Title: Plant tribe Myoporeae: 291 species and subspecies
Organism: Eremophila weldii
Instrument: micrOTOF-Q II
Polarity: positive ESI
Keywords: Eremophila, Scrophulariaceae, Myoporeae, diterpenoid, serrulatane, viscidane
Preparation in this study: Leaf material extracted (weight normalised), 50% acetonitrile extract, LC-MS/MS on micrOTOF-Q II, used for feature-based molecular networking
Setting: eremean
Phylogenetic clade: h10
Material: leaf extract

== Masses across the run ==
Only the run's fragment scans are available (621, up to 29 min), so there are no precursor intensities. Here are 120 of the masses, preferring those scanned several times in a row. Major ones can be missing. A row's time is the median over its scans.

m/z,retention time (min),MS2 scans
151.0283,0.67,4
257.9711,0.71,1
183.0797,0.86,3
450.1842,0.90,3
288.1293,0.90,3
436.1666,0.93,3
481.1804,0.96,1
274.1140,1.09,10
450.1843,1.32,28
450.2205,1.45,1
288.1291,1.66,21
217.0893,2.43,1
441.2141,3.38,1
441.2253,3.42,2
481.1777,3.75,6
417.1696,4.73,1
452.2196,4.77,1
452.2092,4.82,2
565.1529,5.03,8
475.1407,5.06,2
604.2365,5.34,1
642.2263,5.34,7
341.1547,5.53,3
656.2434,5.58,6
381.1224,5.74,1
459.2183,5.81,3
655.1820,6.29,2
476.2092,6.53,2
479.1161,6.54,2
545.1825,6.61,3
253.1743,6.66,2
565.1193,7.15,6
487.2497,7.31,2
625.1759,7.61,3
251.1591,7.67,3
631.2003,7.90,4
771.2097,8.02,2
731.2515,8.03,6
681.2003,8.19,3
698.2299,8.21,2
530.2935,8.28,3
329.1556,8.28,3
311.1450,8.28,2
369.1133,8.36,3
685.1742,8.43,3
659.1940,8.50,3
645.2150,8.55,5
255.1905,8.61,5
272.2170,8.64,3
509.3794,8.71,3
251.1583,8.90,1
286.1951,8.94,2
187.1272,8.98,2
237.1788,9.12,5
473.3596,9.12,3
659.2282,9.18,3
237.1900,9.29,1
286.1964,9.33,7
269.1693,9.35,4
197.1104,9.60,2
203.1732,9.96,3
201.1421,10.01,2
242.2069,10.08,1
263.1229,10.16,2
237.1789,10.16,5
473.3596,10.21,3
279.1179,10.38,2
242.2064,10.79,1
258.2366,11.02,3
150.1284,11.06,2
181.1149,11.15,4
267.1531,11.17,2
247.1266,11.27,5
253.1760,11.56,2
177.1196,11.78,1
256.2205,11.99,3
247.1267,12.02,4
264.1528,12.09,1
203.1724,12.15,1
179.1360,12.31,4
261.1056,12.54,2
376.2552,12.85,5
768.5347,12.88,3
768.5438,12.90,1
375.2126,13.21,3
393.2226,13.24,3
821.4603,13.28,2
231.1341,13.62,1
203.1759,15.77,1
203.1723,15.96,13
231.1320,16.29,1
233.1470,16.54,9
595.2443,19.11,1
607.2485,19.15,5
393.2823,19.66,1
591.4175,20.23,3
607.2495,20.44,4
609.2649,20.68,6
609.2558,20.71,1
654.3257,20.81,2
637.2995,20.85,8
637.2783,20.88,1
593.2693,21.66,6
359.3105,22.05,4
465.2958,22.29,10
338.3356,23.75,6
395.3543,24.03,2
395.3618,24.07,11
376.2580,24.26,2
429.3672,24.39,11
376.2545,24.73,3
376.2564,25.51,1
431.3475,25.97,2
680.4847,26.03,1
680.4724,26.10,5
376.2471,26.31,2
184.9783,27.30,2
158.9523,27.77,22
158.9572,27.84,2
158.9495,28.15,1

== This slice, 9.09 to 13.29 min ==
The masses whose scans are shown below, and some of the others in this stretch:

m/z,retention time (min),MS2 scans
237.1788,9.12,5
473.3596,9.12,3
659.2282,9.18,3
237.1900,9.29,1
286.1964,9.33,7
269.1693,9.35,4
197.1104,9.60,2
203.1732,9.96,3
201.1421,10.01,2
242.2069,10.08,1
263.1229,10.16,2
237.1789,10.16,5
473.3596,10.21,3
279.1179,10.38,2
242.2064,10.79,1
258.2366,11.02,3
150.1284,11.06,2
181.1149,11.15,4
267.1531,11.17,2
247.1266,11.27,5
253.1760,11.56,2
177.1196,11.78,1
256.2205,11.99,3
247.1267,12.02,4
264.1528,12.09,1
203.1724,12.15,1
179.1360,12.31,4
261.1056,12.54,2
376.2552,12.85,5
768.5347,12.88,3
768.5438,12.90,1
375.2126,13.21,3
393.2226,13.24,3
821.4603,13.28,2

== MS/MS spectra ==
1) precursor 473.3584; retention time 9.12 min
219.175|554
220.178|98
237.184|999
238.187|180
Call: Composition C30H49O4+; not identified further. This scan alone may not settle the call. Estimated probability 0.97.
Fragment ions:
  m/z 237.184 C15H25O2+
  m/z 219.175 C15H23O+

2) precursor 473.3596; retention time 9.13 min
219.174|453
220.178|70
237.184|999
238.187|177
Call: Composition C30H49O4+; not identified further. This scan alone may not settle the call. Estimated probability 0.97.
Fragment ions:
  m/z 237.184 C15H25O2+
  m/z 219.174 C15H23O+

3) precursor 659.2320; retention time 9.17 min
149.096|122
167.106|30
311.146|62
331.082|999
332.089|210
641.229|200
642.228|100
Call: Likely formula C33H38O14 ([M+H]+, ion C33H39O14+). Estimated probability 0.86.
Fragment ions:
  m/z 641.229 C33H37O13+ (loss of H2O)
  m/z 331.082 C17H15O7+
  m/z 149.096 C10H13O+

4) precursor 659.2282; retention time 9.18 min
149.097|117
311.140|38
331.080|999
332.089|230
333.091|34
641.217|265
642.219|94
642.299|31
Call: Likely formula C33H38O14 ([M+H]+, ion C33H39O14+). Estimated probability 0.86.
Fragment ions:
  m/z 641.217 C33H37O13+ (loss of H2O)
  m/z 331.080 C17H15O7+
  m/z 149.097 C10H13O+

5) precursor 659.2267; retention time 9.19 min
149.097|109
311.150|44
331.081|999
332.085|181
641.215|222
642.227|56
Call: Likely formula C33H38O14 ([M+H]+, ion C33H39O14+). This scan alone may not settle the call. Estimated probability 0.80.
Fragment ions:
  m/z 641.215 C33H37O13+ (loss of H2O)
  m/z 331.081 C17H15O7+
  m/z 311.150 C16H23O6+
  m/z 149.097 C10H13O+

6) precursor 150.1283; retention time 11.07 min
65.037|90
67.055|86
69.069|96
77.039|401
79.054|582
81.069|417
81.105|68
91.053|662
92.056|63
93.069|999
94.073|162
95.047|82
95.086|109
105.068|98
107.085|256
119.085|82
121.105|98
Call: Composition C10H16N+; not identified further. This scan alone may not settle the call. Estimated probability 0.93.
Fragment ions:
  m/z 119.085 C9H11+ (loss of CH5N)
  m/z 107.085 C8H11+ (loss of C2H5N)
  m/z 105.068 C8H9+ (loss of C2H7N)
  m/z 95.086 C7H11+ (loss of C3H5N)
  m/z 93.069 C7H9+ (loss of C3H7N)
  m/z 91.053 C7H7+ (loss of C3H9N)
  m/z 81.069 C6H9+ (loss of C4H7N)
  m/z 79.054 C6H7+ (loss of C4H9N)
  m/z 77.039 C6H5+ (loss of C4H11N)
  m/z 69.069 C5H9+ (loss of C5H7N)
  m/z 67.055 C5H7+ (loss of C5H9N)
  m/z 65.037 C5H5+ (loss of C5H11N)

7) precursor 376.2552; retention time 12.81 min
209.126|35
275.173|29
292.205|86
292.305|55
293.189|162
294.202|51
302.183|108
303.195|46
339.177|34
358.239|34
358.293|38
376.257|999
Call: Ion formula probably C21H34N3O3+. This scan alone may not settle the call.

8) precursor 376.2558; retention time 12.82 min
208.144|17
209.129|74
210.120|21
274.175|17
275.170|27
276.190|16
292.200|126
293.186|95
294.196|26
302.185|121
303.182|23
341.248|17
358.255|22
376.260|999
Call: Ion formula probably C21H34N3O3+. Estimated probability 0.63.
Fragment ions:
  m/z 376.260 C21H34N3O3+ precursor
  m/z 302.185 C17H24N3O2+ (loss of C4H10O)
  m/z 294.196 C19H24N3+
  m/z 292.200 C16H26N3O2+ (loss of C5H8O)
  m/z 209.129 C11H17N2O2+ (loss of C10H17NO)
  m/z 208.144 C11H18N3O+ (loss of C10H16O2)
Structure candidates for C21H33N3O3 [M+H]+, most likely first:
  0.43 CC(C)(C)C(=O)Nc1cc(NC(=O)C(C)(C)C)cc(NC(=O)C(C)(C)C)c1
  0.04 CC(C)CC(=O)Nc1cc(NC(=O)C(C)(C)C)cc(NC(=O)C(C)(C)C)c1
  0.53 not listed

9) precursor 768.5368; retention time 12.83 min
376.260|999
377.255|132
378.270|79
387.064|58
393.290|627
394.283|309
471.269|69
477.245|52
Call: Ion formula probably C42H70N7O6+. Another ion of the same compound would help confirm this. Estimated probability 0.66.
Fragment ions:
  m/z 477.245 C22H33N6O6+
  m/z 378.270 C16H36N5O5+

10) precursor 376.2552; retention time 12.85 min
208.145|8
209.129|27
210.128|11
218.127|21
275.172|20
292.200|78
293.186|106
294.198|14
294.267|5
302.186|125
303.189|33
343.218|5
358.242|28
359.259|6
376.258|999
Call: Likely CC(C)(C)C(=O)Nc1cc(NC(=O)C(C)(C)C)cc(NC(=O)C(C)(C)C)c1 (C21H33N3O3, [M+H]+). Estimated probability 0.75.
Fragment ions:
  m/z 376.258 C21H34N3O3+ precursor
  m/z 302.186 C17H24N3O2+ (loss of C4H10O)
  m/z 294.198 C19H24N3+
  m/z 293.186 C16H25N2O3+ (loss of C5H9N)
  m/z 292.200 C16H26N3O2+ (*Nc1cc(NC(=O)C(C)(C)C)cc(NC(=O)C(C)(C)C)c1)
  m/z 275.172 C16H23N2O2+ (*c1cc(NC(=O)C(C)(C)C)cc(NC(=O)C(C)(C)C)c1)
  m/z 218.127 C12H16N3O+ (loss of C9H18O2)
  m/z 209.129 C11H17N2O2+ (loss of C10H17NO)
  m/z 208.145 C11H18N3O+ (loss of C10H16O2)
Structure candidates for C21H33N3O3 [M+H]+, most likely first:
  0.75 CC(C)(C)C(=O)Nc1cc(NC(=O)C(C)(C)C)cc(NC(=O)C(C)(C)C)c1
  0.25 not listed

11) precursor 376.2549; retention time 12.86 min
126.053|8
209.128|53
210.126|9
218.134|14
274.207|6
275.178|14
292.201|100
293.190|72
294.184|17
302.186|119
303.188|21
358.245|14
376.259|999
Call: Likely CC(C)(C)C(=O)Nc1cc(NC(=O)C(C)(C)C)cc(NC(=O)C(C)(C)C)c1 (C21H33N3O3, [M+H]+). Estimated probability 0.75.
Fragment ions:
  m/z 376.259 C21H34N3O3+ precursor
  m/z 358.245 C21H32N3O2+ (loss of H2O)
  m/z 302.186 C17H24N3O2+ (loss of C4H10O)
  m/z 294.184 C20H24NO+
  m/z 292.201 C16H26N3O2+ (*Nc1cc(NC(=O)C(C)(C)C)cc(NC(=O)C(C)(C)C)c1)
  m/z 275.178 C16H23N2O2+ (*c1cc(NC(=O)C(C)(C)C)cc(NC(=O)C(C)(C)C)c1)
  m/z 209.128 C11H17N2O2+ (loss of C10H17NO)
  m/z 126.053 C6H8NO2+
Structure candidates for C21H33N3O3 [M+H]+, most likely first:
  0.75 CC(C)(C)C(=O)Nc1cc(NC(=O)C(C)(C)C)cc(NC(=O)C(C)(C)C)c1
  0.25 not listed

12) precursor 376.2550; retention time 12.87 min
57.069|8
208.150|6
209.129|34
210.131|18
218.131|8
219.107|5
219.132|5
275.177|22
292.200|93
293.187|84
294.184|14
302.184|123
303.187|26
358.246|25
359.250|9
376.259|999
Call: Likely CC(C)(C)C(=O)Nc1cc(NC(=O)C(C)(C)C)cc(NC(=O)C(C)(C)C)c1 (C21H33N3O3, [M+H]+). Estimated probability 0.76. Class: Benzene and substituted derivatives.
Fragment ions:
  m/z 376.259 C21H34N3O3+ precursor
  m/z 358.246 C21H32N3O2+ (loss of H2O)
  m/z 302.184 C17H24N3O2+ (loss of C4H10O)
  m/z 292.200 C16H26N3O2+ (*Nc1cc(NC(=O)C(C)(C)C)cc(NC(=O)C(C)(C)C)c1)
  m/z 275.177 C16H23N2O2+ (*c1cc(NC(=O)C(C)(C)C)cc(NC(=O)C(C)(C)C)c1)
  m/z 209.129 C11H17N2O2+ (loss of C10H17NO)
  m/z 57.069 C4H9+ (*C(C)(C)C)
Structure candidates for C21H33N3O3 [M+H]+, most likely first:
  0.76 CC(C)(C)C(=O)Nc1cc(NC(=O)C(C)(C)C)cc(NC(=O)C(C)(C)C)c1
  0.24 not listed

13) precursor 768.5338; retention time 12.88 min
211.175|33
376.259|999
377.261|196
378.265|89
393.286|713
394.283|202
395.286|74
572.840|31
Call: Comes out with scan 10, and the two masses fit one molecule, C21H33N3O3, as [M+H]+ there and [2M+NH4]+ here. That would make the ion C42H70N7O6+.

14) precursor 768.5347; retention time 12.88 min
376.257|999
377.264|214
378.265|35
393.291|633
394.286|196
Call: Appears at about the same time as scan 10, and together they fit one molecule, C21H33N3O3, as [M+H]+ there and [2M+NH4]+ here. [2M+NH4]+ of C21H33N3O3; best candidate, uncertain: CC(C)(C)C(=O)Nc1cc(NC(=O)C(C)(C)C)cc(NC(=O)C(C)(C)C)c1. Another ion of the same compound would help confirm this. Estimated probability 0.54.
Fragment ions:
  m/z 393.291 C26H37N2O+

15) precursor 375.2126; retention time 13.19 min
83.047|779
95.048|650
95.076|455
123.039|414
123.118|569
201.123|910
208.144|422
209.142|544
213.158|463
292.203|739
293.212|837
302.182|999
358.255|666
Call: Ion formula probably C22H31O5+. This scan alone may not settle the call. Some main peaks are unassigned, so the spectrum may be mixed.

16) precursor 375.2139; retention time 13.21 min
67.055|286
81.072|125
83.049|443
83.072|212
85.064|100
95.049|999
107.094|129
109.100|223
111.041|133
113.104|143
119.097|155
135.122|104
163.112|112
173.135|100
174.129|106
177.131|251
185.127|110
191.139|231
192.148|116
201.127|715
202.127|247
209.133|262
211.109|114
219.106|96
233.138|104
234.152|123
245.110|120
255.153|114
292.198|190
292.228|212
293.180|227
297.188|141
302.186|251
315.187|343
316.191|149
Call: Likely Forskolin, C=CC1(C)CC(=O)C2(O)C(C)(O1)C(OC(C)=O)C(O)C1C(C)(C)CCC(O)C12C or a close isomer (C22H34O7, [M+H-2H2O]+). Estimated probability 0.88.
Fragment ions:
  m/z 297.188 C20H25O2+ (loss of C2H6O3)
  m/z 233.138 C11H21O5+ (loss of C11H10)
  m/z 209.133 C16H17+ (loss of C6H14O5)
  m/z 201.127 C14H17O+ (loss of C8H14O4)
  m/z 163.112 C11H15O+
  m/z 109.100 C8H13+
  m/z 95.049 C6H7O+
  m/z 85.064 C5H9O+
  m/z 83.049 C5H7O+
  m/z 81.072 C6H9+
  m/z 67.055 C5H7+
Structure candidates for C22H34O7 [M+H-2H2O]+, most likely first:
  0.26 Forskolin, C=CC1(C)CC(=O)C2(O)C(C)(O1)C(OC(C)=O)C(O)C1C(C)(C)CCC(O)C12C
  0.09 Isoforskolin, C=CC1(C)CC(=O)C2(O)C(C)(O1)C(O)C(OC(C)=O)C1C(C)(C)CCC(O)C12C
  0.03 C=CC1(C)CC(=O)C2(O)C3(C)CCC(O)C(C)(C)C3C(O)C(OC(C)=O)C2(C)O1 (in silico)
  0.62 not listed

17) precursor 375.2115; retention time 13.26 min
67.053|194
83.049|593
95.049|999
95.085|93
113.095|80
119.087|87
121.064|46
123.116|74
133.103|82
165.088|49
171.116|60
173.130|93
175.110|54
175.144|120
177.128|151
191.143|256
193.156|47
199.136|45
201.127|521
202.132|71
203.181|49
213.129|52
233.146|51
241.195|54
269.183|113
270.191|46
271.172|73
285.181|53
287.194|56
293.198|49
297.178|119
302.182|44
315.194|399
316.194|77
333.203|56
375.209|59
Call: Ion formula probably C22H31O5+. Estimated probability 0.80.
Fragment ions:
  m/z 333.203 C20H29O4+ (loss of C2H2O)
  m/z 315.194 C20H27O3+ (loss of C2H4O2)
  m/z 271.172 C18H23O2+ (loss of C4H8O3)
  m/z 241.195 C18H25+ (loss of C4H6O5)
  m/z 213.129 C15H17O+ (loss of C7H14O4)
  m/z 203.181 C15H23+ (loss of C7H8O5)
  m/z 201.127 C14H17O+ (loss of C8H14O4)
  m/z 191.143 C13H19O+ (loss of C9H12O4)
  m/z 177.128 C12H17O+ (loss of C10H14O4)
  m/z 175.110 C12H15O+
  m/z 173.130 C13H17+
  m/z 171.116 C13H15+
  m/z 133.103 C10H13+
  m/z 123.116 C9H15+
  m/z 121.064 C8H9O+
  m/z 119.087 C9H11+
  m/z 113.095 C7H13O+
  m/z 95.085 C7H11+
  m/z 95.049 C6H7O+
  m/z 83.049 C5H7O+
  m/z 67.053 C5H7+

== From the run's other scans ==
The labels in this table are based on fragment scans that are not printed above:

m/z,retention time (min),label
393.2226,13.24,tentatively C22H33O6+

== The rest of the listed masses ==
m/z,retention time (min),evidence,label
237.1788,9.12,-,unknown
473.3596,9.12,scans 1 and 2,probably C30H49O4+
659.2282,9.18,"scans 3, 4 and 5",probably C33H38O14 [M+H]+
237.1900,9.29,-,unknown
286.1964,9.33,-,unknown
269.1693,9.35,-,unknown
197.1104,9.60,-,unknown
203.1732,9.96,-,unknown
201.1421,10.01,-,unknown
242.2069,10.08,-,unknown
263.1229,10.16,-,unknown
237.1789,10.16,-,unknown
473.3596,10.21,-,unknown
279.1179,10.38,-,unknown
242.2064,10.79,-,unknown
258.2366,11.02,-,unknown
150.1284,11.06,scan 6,probably C10H16N+
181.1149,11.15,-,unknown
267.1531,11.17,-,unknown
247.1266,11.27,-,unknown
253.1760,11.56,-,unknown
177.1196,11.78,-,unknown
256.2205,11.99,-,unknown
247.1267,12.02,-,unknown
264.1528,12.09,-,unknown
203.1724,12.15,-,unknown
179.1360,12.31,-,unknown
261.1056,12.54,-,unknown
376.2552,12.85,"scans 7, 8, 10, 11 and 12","likely CC(C)(C)C(=O)Nc1cc(NC(=O)C(C)(C)C)cc(NC(=O)C(C)(C)C)c1, C21H33N3O3 [M+H]+, usually a lab contaminant"
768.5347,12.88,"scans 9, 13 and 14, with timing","probably [2M+NH4]+ of the molecule that gives 376.2552 (C21H33N3O3), usually a lab contaminant"
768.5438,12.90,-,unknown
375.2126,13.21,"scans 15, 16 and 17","likely Forskolin or an isomer, C22H34O7 [M+H-2H2O]+"
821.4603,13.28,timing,probably [2M+H]+ of the molecule that gives 375.2126 (likely Forskolin or an isomer)

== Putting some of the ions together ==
- At 12.85 min, 2 masses probably come from one molecule, likely CC(C)(C)C(=O)Nc1cc(NC(=O)C(C)(C)C)cc(NC(=O)C(C)(C)C)c1 (C21H33N3O3), usually a lab contaminant: 376.2552 [M+H]+ and 768.5347 [2M+NH4]+.
- At 13.21 min, 2 masses probably come from one molecule, likely Forskolin or an isomer (C22H34O7): 375.2126 [M+H-2H2O]+ and 821.4603 [2M+H]+.